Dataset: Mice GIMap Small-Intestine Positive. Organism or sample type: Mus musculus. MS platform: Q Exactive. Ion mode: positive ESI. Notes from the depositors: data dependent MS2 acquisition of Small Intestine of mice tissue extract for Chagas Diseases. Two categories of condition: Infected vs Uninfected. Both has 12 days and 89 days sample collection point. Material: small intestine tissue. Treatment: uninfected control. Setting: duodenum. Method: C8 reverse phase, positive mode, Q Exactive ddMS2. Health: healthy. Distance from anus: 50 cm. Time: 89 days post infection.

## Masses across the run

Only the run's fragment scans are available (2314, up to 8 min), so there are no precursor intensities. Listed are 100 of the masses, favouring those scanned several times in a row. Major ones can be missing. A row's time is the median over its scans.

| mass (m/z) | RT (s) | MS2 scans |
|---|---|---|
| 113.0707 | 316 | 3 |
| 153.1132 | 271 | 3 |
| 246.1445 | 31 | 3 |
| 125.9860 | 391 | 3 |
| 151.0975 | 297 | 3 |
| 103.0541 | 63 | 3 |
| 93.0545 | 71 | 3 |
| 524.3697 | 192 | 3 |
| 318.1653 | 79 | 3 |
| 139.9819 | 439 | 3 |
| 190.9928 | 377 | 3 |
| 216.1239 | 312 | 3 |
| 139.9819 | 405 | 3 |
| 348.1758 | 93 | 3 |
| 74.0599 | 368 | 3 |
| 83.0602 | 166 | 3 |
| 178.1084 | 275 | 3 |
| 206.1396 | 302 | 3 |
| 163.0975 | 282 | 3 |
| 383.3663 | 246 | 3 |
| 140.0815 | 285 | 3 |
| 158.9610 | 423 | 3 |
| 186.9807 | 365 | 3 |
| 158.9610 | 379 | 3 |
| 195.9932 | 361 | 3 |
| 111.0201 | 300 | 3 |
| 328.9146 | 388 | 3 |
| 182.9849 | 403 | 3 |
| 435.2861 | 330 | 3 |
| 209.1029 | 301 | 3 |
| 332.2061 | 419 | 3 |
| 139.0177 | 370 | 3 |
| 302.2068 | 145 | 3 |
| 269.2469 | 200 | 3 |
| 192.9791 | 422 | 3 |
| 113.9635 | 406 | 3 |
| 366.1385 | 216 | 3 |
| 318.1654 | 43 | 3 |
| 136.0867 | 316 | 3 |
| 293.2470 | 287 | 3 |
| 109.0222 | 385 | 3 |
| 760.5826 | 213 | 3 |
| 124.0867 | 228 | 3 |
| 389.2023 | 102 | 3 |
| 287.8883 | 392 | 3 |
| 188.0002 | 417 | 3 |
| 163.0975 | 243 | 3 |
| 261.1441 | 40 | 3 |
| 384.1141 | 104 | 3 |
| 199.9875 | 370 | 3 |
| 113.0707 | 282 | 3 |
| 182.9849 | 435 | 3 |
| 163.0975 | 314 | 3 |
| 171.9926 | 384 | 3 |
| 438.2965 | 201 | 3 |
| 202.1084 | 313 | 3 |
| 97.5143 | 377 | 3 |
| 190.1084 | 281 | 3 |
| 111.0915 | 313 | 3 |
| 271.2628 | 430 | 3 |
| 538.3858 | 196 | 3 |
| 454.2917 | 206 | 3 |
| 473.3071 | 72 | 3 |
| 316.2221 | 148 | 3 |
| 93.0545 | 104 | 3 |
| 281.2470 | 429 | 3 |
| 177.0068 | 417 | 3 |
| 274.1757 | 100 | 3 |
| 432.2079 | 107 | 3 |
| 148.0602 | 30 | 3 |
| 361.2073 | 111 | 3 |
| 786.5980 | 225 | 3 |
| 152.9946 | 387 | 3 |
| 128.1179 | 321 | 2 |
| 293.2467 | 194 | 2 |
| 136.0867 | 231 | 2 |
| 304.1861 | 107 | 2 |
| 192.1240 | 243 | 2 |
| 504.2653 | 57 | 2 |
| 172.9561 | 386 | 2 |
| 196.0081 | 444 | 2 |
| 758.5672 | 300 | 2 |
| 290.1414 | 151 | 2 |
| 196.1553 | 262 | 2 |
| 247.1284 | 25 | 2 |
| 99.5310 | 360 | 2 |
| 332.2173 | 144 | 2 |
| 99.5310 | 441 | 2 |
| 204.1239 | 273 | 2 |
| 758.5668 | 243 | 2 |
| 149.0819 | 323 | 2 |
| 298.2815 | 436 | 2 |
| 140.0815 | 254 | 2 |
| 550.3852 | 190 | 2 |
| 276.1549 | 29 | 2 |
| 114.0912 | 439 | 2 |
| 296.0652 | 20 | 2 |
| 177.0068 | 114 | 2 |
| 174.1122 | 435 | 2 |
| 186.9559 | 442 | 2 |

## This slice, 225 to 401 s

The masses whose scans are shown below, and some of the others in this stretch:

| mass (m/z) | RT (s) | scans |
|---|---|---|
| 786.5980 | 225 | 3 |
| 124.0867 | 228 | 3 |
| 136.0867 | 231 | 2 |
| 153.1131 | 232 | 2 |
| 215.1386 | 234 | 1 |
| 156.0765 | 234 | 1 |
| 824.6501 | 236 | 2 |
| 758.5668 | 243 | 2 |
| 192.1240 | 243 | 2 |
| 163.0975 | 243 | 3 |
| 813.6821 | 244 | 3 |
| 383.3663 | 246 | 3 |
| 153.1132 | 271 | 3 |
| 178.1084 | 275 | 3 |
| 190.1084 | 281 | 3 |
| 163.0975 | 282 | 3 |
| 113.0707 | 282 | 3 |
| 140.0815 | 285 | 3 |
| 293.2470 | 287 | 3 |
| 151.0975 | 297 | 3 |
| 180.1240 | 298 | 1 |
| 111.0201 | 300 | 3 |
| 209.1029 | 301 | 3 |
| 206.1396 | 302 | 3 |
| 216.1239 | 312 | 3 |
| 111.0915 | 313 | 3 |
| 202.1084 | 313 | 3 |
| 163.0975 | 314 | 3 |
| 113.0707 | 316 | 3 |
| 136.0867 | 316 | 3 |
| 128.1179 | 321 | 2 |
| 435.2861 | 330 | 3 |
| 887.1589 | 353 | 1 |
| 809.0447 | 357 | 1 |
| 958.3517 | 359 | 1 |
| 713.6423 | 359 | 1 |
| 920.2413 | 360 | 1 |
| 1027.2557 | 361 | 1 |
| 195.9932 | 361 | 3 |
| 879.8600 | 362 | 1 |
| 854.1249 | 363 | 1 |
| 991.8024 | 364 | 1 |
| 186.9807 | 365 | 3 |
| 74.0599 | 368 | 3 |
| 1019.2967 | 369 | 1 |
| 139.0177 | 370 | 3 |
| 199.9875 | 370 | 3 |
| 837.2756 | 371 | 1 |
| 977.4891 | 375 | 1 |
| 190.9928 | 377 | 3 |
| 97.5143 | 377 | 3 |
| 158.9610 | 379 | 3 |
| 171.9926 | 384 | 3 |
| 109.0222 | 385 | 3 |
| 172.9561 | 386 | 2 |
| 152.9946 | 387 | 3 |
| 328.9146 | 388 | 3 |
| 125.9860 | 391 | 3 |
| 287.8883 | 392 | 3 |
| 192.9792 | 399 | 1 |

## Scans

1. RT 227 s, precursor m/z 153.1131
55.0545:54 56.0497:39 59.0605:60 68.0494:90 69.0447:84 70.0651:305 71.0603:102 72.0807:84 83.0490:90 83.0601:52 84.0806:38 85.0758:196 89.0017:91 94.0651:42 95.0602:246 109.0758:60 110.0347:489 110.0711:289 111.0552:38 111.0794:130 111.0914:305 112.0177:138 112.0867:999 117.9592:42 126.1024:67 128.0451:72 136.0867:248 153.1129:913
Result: The ion is C7H13N4+. Confidence 0.94.
Peak assignments:
- 153.1129: C7H13N4+ precursor
- 136.0867: C7H10N3+
- 126.1024: C6H12N3+
- 112.0867: C5H10N3+
- 111.0914: C6H11N2+
- 110.0711: C5H8N3+
- 109.0758: C6H9N2+
- 95.0602: C5H7N2+
- 94.0651: C6H8N+
- 85.0758: C4H9N2+
- 83.0601: C4H7N2+
- 72.0807: C4H10N+
- 71.0603: C3H7N2+
- 70.0651: C4H8N+
- 69.0447: C3H5N2+
- 68.0494: C4H6N+
- 59.0605: C2H7N2+
- 55.0545: C4H7+

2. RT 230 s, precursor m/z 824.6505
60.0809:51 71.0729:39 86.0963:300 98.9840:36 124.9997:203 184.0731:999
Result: [M+H]+ of PC O-40:4, C48H90NO7P (rule-based lipid annotation). Only the total of carbons and double bonds is known.
Peak assignments:
- 184.0731: C5H15NO4P+
- 124.9997: C2H6O4P+
- 86.0963: C5H12N+
- 60.0809: C3H10N+

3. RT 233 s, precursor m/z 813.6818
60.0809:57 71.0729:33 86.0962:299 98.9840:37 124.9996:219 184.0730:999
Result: Fragments are those of a sphingomyelin. Mass fits SM 42:2;O2, C47H93N2O6P, as [M+H]+. Only the total of carbons and double bonds is known.
Peak assignments:
- 184.0730: C5H15NO4P+
- 124.9996: C2H6O4P+
- 86.0962: C5H12N+
- 60.0809: C3H10N+

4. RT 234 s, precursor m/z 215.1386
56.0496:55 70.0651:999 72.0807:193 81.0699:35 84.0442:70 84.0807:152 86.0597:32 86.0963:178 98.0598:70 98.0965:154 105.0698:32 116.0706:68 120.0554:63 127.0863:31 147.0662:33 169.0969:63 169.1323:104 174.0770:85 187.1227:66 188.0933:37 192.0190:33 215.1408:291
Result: Ion C10H19N2O3+, likely [M+H]+ of C10H18N2O3; structure open. Confidence 0.85. Class: Carboxylic acids and derivatives.
Peak assignments:
- 215.1408: C10H19N2O3+ precursor
- 169.1323: C9H17N2O+
- 169.0969: C8H13N2O2+
- 116.0706: C5H10NO2+
- 98.0965: C6H12N+
- 98.0598: C5H8NO+
- 86.0963: C5H12N+
- 84.0807: C5H10N+
- 84.0442: C4H6NO+
- 72.0807: C4H10N+
- 70.0651: C4H8N+
- 56.0496: C3H6N+

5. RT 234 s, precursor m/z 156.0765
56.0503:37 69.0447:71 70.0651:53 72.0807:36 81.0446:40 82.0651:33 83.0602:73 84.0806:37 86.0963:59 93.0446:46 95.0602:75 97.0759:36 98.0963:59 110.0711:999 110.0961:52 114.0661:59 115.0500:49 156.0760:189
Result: Tentative: histidine (C6H9N3O2, [M+H]+), NC(Cc1cnc[nH]1)C(=O)O, or a close isomer. (Organic acids and derivatives / Carboxylic acids and derivatives).
Peak assignments:
- 156.0760: C6H10N3O2+ precursor
- 110.0711: C5H8N3+
- 95.0602: C5H7N2+
- 93.0446: C5H5N2+
- 83.0602: C4H7N2+
- 81.0446: C4H5N2+
- 56.0503: C3H6N+

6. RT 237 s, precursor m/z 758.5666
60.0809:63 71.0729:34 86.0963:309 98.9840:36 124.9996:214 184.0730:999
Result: Level 3: PC 34:2 | C42H80NO8P | [M+H]+. Only the total of carbons and double bonds is known.
Peak assignments:
- 184.0730: C5H15NO4P+
- 124.9996: C2H6O4P+
- 86.0963: C5H12N+
- 60.0809: C3H10N+

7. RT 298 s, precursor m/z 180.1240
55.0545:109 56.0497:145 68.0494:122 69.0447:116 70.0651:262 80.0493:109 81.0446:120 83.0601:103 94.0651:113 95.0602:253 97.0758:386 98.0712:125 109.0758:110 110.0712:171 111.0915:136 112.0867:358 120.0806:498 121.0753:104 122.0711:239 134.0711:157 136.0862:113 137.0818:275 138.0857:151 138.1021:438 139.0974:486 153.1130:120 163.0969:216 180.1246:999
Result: The ion is C8H14N5+. Confidence 0.99.
Peak assignments:
- 180.1246: C8H14N5+ precursor
- 163.0969: C8H11N4+
- 153.1130: C7H13N4+
- 139.0974: C6H11N4+
- 138.1021: C7H12N3+
- 137.0818: C6H9N4+
- 136.0862: C7H10N3+
- 134.0711: C7H8N3+
- 122.0711: C6H8N3+
- 121.0753: C7H9N2+
- 112.0867: C5H10N3+
- 111.0915: C6H11N2+
- 110.0712: C5H8N3+
- 109.0758: C6H9N2+
- 98.0712: C4H8N3+
- 97.0758: C5H9N2+
- 95.0602: C5H7N2+
- 94.0651: C6H8N+
- 83.0601: C4H7N2+
- 81.0446: C4H5N2+
- 80.0493: C5H6N+
- 70.0651: C4H8N+
- 69.0447: C3H5N2+
- 68.0494: C4H6N+
- 56.0497: C3H6N+
- 55.0545: C4H7+

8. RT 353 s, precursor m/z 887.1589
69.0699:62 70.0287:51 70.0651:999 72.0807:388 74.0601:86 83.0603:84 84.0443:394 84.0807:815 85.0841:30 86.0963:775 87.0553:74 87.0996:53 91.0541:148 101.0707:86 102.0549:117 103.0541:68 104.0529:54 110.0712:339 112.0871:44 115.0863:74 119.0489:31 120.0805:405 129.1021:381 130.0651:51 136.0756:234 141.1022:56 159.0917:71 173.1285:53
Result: Small ions: 173.1285 C8H17N2O2+, 159.0917 C10H11N2+, 141.1022 C7H13N2O+, 136.0756 C8H10NO+, 130.0651 C9H8N+, 129.1021 C6H13N2O+, 120.0805 C8H10N+, 115.0863 C5H11N2O+, 110.0712 C5H8N3+, 103.0541 C8H7+, 102.0549 C4H8NO2+, 101.0707 C4H9N2O+, 91.0541 C7H7+, 87.0553 C3H7N2O+, 86.0963 C5H12N+, 84.0807 C5H10N+, 84.0443 C4H6NO+, 83.0603 C4H7N2+, 74.0601 C3H8NO+, 72.0807 C4H10N+, 70.0651 C4H8N+, 70.0287 C3H4NO+, 69.0699 C5H9+. Often a marker: 136.0756 (tyrosine immonium), 120.0805 (phenylalanine immonium), 110.0712 (histidine immonium); isomers are possible. No confident formula. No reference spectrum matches.

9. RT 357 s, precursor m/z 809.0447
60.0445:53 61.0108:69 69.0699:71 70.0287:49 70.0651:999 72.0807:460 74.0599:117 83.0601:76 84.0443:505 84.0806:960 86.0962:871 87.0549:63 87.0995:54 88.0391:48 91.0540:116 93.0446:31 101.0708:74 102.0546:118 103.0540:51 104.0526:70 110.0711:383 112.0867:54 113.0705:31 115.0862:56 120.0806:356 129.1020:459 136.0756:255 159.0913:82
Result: Small ions: 159.0913 C10H11N2+, 136.0756 C8H10NO+, 129.1020 C6H13N2O+, 120.0806 C8H10N+, 115.0862 C5H11N2O+, 112.0867 C5H10N3+, 110.0711 C5H8N3+, 103.0540 C8H7+, 102.0546 C4H8NO2+, 101.0708 C4H9N2O+, 91.0540 C7H7+, 87.0549 C3H7N2O+, 86.0962 C5H12N+, 84.0806 C5H10N+, 84.0443 C4H6NO+, 83.0601 C4H7N2+, 74.0599 C3H8NO+, 72.0807 C4H10N+, 70.0651 C4H8N+, 69.0699 C5H9+, 60.0445 C2H6NO+. Often a marker: 136.0756 (tyrosine immonium), 120.0806 (phenylalanine immonium), 110.0711 (histidine immonium); isomers are possible. No confident formula. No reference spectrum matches.

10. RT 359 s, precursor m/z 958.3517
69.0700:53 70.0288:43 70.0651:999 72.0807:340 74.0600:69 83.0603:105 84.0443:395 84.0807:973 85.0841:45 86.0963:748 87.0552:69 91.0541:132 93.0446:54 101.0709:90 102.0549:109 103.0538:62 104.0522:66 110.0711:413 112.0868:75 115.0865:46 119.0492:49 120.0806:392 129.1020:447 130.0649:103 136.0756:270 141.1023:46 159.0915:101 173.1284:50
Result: Small ions: 173.1284 C8H17N2O2+, 159.0915 C10H11N2+, 136.0756 C8H10NO+, 130.0649 C9H8N+, 129.1020 C6H13N2O+, 120.0806 C8H10N+, 112.0868 C5H10N3+, 110.0711 C5H8N3+, 103.0538 C8H7+, 102.0549 C4H8NO2+, 101.0709 C4H9N2O+, 93.0446 C5H5N2+, 91.0541 C7H7+, 87.0552 C3H7N2O+, 86.0963 C5H12N+, 84.0807 C5H10N+, 84.0443 C4H6NO+, 83.0603 C4H7N2+, 74.0600 C3H8NO+, 72.0807 C4H10N+, 70.0651 C4H8N+, 69.0700 C5H9+. Often a marker: 136.0756 (tyrosine immonium), 120.0806 (phenylalanine immonium), 110.0711 (histidine immonium); isomers are possible. No confident formula. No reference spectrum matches.

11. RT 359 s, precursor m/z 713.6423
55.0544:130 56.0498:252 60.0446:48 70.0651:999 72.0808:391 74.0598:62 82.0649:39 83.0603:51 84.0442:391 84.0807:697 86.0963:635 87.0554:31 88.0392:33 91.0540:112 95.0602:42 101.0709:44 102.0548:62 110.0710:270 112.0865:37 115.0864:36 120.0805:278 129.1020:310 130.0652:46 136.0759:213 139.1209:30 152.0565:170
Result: Small ions: 136.0759 C8H10NO+, 129.1020 C6H13N2O+, 120.0805 C8H10N+, 110.0710 C5H8N3+, 102.0548 C4H8NO2+, 91.0540 C7H7+, 86.0963 C5H12N+, 84.0807 C5H10N+, 84.0442 C4H6NO+, 83.0603 C4H7N2+, 74.0598 C3H8NO+, 72.0808 C4H10N+, 70.0651 C4H8N+, 56.0498 C3H6N+, 55.0544 C4H7+. Often a marker: 136.0759 (tyrosine immonium), 120.0805 (phenylalanine immonium), 110.0710 (histidine immonium); isomers are possible. No confident formula. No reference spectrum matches.

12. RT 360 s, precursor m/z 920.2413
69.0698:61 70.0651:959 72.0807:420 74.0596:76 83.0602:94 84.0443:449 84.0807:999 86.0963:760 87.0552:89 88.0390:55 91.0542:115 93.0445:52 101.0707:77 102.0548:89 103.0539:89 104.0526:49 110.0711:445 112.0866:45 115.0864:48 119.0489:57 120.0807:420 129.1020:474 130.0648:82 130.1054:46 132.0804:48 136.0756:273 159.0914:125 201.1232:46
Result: Small ions: 159.0914 C10H11N2+, 136.0756 C8H10NO+, 130.0648 C9H8N+, 129.1020 C6H13N2O+, 120.0807 C8H10N+, 110.0711 C5H8N3+, 103.0539 C8H7+, 102.0548 C4H8NO2+, 101.0707 C4H9N2O+, 93.0445 C5H5N2+, 91.0542 C7H7+, 88.0390 C3H6NO2+, 87.0552 C3H7N2O+, 86.0963 C5H12N+, 84.0807 C5H10N+, 84.0443 C4H6NO+, 83.0602 C4H7N2+, 74.0596 C3H8NO+, 72.0807 C4H10N+, 70.0651 C4H8N+, 69.0698 C5H9+. Often a marker: 136.0756 (tyrosine immonium), 120.0807 (phenylalanine immonium), 110.0711 (histidine immonium); isomers are possible. No confident formula. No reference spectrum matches.

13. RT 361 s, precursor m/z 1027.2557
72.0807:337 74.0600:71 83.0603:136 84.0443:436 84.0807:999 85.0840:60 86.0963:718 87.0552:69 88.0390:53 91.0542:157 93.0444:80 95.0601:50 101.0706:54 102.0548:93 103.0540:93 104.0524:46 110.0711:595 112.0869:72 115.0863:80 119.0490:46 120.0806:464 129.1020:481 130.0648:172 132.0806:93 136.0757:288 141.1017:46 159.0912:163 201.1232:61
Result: Small ions: 159.0912 C10H11N2+, 136.0757 C8H10NO+, 132.0806 C9H10N+, 130.0648 C9H8N+, 129.1020 C6H13N2O+, 120.0806 C8H10N+, 115.0863 C5H11N2O+, 112.0869 C5H10N3+, 110.0711 C5H8N3+, 103.0540 C8H7+, 102.0548 C4H8NO2+, 101.0706 C4H9N2O+, 95.0601 C5H7N2+, 93.0444 C5H5N2+, 91.0542 C7H7+, 88.0390 C3H6NO2+, 87.0552 C3H7N2O+, 86.0963 C5H12N+, 84.0807 C5H10N+, 84.0443 C4H6NO+, 83.0603 C4H7N2+, 74.0600 C3H8NO+, 72.0807 C4H10N+. Often a marker: 159.0912 (tryptophan immonium), 136.0757 (tyrosine immonium), 130.0648 (indole methylene); isomers are possible. No confident formula. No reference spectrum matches.

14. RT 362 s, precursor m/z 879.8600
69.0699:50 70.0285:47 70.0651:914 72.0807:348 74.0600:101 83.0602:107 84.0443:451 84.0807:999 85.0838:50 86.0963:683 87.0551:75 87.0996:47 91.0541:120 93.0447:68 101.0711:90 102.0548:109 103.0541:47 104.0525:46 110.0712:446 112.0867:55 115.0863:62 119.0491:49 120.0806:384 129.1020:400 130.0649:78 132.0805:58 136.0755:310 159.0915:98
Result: Small ions: 159.0915 C10H11N2+, 136.0755 C8H10NO+, 132.0805 C9H10N+, 130.0649 C9H8N+, 129.1020 C6H13N2O+, 120.0806 C8H10N+, 115.0863 C5H11N2O+, 112.0867 C5H10N3+, 110.0712 C5H8N3+, 102.0548 C4H8NO2+, 101.0711 C4H9N2O+, 93.0447 C5H5N2+, 91.0541 C7H7+, 87.0551 C3H7N2O+, 86.0963 C5H12N+, 84.0807 C5H10N+, 84.0443 C4H6NO+, 83.0602 C4H7N2+, 74.0600 C3H8NO+, 72.0807 C4H10N+, 70.0651 C4H8N+, 69.0699 C5H9+. Often a marker: 136.0755 (tyrosine immonium), 120.0806 (phenylalanine immonium), 110.0712 (histidine immonium); isomers are possible. No confident formula. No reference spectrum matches.

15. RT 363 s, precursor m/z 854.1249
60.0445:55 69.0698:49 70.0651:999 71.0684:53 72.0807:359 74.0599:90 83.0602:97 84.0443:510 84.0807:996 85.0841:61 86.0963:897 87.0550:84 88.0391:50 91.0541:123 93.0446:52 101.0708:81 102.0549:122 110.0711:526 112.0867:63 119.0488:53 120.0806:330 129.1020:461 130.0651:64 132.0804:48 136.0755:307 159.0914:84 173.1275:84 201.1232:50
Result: Small ions: 159.0914 C10H11N2+, 136.0755 C8H10NO+, 130.0651 C9H8N+, 129.1020 C6H13N2O+, 120.0806 C8H10N+, 112.0867 C5H10N3+, 110.0711 C5H8N3+, 102.0549 C4H8NO2+, 101.0708 C4H9N2O+, 93.0446 C5H5N2+, 91.0541 C7H7+, 88.0391 C3H6NO2+, 87.0550 C3H7N2O+, 86.0963 C5H12N+, 84.0807 C5H10N+, 84.0443 C4H6NO+, 83.0602 C4H7N2+, 74.0599 C3H8NO+, 72.0807 C4H10N+, 70.0651 C4H8N+, 60.0445 C2H6NO+. Often a marker: 136.0755 (tyrosine immonium), 120.0806 (phenylalanine immonium), 110.0711 (histidine immonium); isomers are possible. No confident formula. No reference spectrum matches.

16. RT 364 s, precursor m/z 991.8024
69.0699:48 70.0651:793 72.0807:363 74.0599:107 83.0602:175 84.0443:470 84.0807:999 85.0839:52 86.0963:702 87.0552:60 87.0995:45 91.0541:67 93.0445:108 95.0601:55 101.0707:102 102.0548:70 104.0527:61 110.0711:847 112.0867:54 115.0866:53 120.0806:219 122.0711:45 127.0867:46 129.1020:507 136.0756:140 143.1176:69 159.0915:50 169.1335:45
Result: Small ions: 159.0915 C10H11N2+, 143.1176 C7H15N2O+, 136.0756 C8H10NO+, 129.1020 C6H13N2O+, 120.0806 C8H10N+, 115.0866 C5H11N2O+, 112.0867 C5H10N3+, 110.0711 C5H8N3+, 102.0548 C4H8NO2+, 101.0707 C4H9N2O+, 95.0601 C5H7N2+, 93.0445 C5H5N2+, 91.0541 C7H7+, 87.0552 C3H7N2O+, 86.0963 C5H12N+, 84.0807 C5H10N+, 84.0443 C4H6NO+, 83.0602 C4H7N2+, 74.0599 C3H8NO+, 72.0807 C4H10N+, 70.0651 C4H8N+. Often a marker: 120.0806 (phenylalanine immonium), 110.0711 (histidine immonium), 86.0963 (leucine or isoleucine immonium); isomers are possible. No confident formula. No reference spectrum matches.

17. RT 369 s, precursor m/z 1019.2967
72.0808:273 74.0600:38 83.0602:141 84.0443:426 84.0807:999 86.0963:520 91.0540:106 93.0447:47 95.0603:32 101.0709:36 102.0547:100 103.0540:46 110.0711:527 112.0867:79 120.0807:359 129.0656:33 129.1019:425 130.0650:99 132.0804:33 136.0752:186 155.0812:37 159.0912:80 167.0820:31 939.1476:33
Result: Small ions: 159.0912 C10H11N2+, 136.0752 C8H10NO+, 130.0650 C9H8N+, 129.1019 C6H13N2O+, 120.0807 C8H10N+, 112.0867 C5H10N3+, 110.0711 C5H8N3+, 102.0547 C4H8NO2+, 91.0540 C7H7+, 86.0963 C5H12N+, 84.0807 C5H10N+, 84.0443 C4H6NO+, 83.0602 C4H7N2+, 72.0808 C4H10N+. Often a marker: 136.0752 (tyrosine immonium), 120.0807 (phenylalanine immonium), 110.0711 (histidine immonium); isomers are possible. No confident formula. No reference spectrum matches.

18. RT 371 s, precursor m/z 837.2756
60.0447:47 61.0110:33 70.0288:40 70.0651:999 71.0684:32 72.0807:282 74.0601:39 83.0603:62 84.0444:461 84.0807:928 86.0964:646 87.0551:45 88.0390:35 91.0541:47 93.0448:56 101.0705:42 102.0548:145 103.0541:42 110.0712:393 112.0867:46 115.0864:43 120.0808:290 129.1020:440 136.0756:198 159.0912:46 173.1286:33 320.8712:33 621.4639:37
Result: Small ions: 136.0756 C8H10NO+, 129.1020 C6H13N2O+, 120.0808 C8H10N+, 110.0712 C5H8N3+, 102.0548 C4H8NO2+, 93.0448 C5H5N2+, 86.0964 C5H12N+, 84.0807 C5H10N+, 84.0444 C4H6NO+, 83.0603 C4H7N2+, 72.0807 C4H10N+, 70.0651 C4H8N+. Often a marker: 136.0756 (tyrosine immonium), 120.0808 (phenylalanine immonium), 110.0712 (histidine immonium); isomers are possible. No confident formula. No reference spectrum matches.

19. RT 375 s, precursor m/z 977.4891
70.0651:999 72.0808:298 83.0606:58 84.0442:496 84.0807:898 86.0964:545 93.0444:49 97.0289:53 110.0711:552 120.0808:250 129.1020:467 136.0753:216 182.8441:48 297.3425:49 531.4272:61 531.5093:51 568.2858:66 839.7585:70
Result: Small ions: 136.0753 C8H10NO+, 129.1020 C6H13N2O+, 120.0808 C8H10N+, 110.0711 C5H8N3+, 86.0964 C5H12N+, 84.0807 C5H10N+, 84.0442 C4H6NO+, 83.0606 C4H7N2+, 72.0808 C4H10N+, 70.0651 C4H8N+. Often a marker: 136.0753 (tyrosine immonium), 120.0808 (phenylalanine immonium), 110.0711 (histidine immonium); isomers are possible. No confident formula. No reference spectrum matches.

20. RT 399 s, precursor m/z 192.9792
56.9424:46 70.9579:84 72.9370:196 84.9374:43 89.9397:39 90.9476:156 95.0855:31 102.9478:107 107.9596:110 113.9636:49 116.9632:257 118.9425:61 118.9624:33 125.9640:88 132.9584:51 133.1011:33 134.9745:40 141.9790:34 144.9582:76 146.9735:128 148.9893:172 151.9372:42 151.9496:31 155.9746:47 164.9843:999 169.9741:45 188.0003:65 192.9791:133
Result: Reads as iron adduct ion (FeC4H9O5+). Confidence 0.93.

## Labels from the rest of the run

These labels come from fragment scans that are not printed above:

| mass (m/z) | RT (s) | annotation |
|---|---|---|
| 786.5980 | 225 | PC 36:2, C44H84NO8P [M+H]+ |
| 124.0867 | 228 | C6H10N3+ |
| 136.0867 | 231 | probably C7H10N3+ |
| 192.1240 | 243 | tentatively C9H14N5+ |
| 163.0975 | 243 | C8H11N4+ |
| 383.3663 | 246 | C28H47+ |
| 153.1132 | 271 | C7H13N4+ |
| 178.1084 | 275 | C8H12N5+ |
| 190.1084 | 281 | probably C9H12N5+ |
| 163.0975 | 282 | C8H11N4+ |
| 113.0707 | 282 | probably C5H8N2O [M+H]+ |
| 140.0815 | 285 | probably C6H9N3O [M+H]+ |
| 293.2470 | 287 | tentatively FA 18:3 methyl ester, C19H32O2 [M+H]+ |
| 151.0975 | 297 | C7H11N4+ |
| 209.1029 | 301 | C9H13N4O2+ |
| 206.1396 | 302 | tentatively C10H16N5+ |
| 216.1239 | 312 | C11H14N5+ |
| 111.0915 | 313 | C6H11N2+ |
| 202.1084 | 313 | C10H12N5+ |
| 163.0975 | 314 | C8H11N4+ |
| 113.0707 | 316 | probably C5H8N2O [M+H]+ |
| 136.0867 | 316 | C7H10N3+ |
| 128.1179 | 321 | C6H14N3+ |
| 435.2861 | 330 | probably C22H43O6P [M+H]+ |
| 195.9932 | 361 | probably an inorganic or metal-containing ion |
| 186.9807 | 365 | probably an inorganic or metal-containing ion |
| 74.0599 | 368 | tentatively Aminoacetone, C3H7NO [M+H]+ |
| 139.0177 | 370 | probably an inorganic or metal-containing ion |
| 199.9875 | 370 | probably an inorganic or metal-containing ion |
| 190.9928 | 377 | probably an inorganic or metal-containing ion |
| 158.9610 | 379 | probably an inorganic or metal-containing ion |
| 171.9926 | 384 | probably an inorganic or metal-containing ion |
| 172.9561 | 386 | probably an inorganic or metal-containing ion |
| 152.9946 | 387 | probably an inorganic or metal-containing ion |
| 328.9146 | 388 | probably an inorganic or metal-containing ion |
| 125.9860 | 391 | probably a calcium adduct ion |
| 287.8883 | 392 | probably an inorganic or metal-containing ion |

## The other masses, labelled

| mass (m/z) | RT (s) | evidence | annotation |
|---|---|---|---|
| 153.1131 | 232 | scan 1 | C7H13N4+ |
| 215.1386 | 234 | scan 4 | probably C10H18N2O3 [M+H]+ |
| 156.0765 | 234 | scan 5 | tentatively histidine or an isomer, C6H9N3O2 [M+H]+ |
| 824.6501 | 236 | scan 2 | PC O-40:4, C48H90NO7P [M+H]+ |
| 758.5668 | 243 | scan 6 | PC 34:2, C42H80NO8P [M+H]+ |
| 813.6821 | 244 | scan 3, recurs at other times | SM 42:2;O2, C47H93N2O6P [M+H]+ (perhaps background, or a peak's tail) |
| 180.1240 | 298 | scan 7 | C8H14N5+ |
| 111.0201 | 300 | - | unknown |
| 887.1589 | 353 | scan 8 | unknown |
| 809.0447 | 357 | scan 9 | unknown |
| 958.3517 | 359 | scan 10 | unknown |
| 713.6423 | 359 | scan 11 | unknown |
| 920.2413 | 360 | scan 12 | unknown |
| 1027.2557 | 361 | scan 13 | unknown |
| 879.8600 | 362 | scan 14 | unknown |
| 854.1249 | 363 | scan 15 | unknown |
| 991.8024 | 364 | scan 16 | unknown |
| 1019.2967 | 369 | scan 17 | unknown |
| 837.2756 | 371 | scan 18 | unknown |
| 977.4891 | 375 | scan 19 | unknown |
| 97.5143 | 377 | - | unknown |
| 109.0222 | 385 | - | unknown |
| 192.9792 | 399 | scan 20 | probably an iron adduct ion |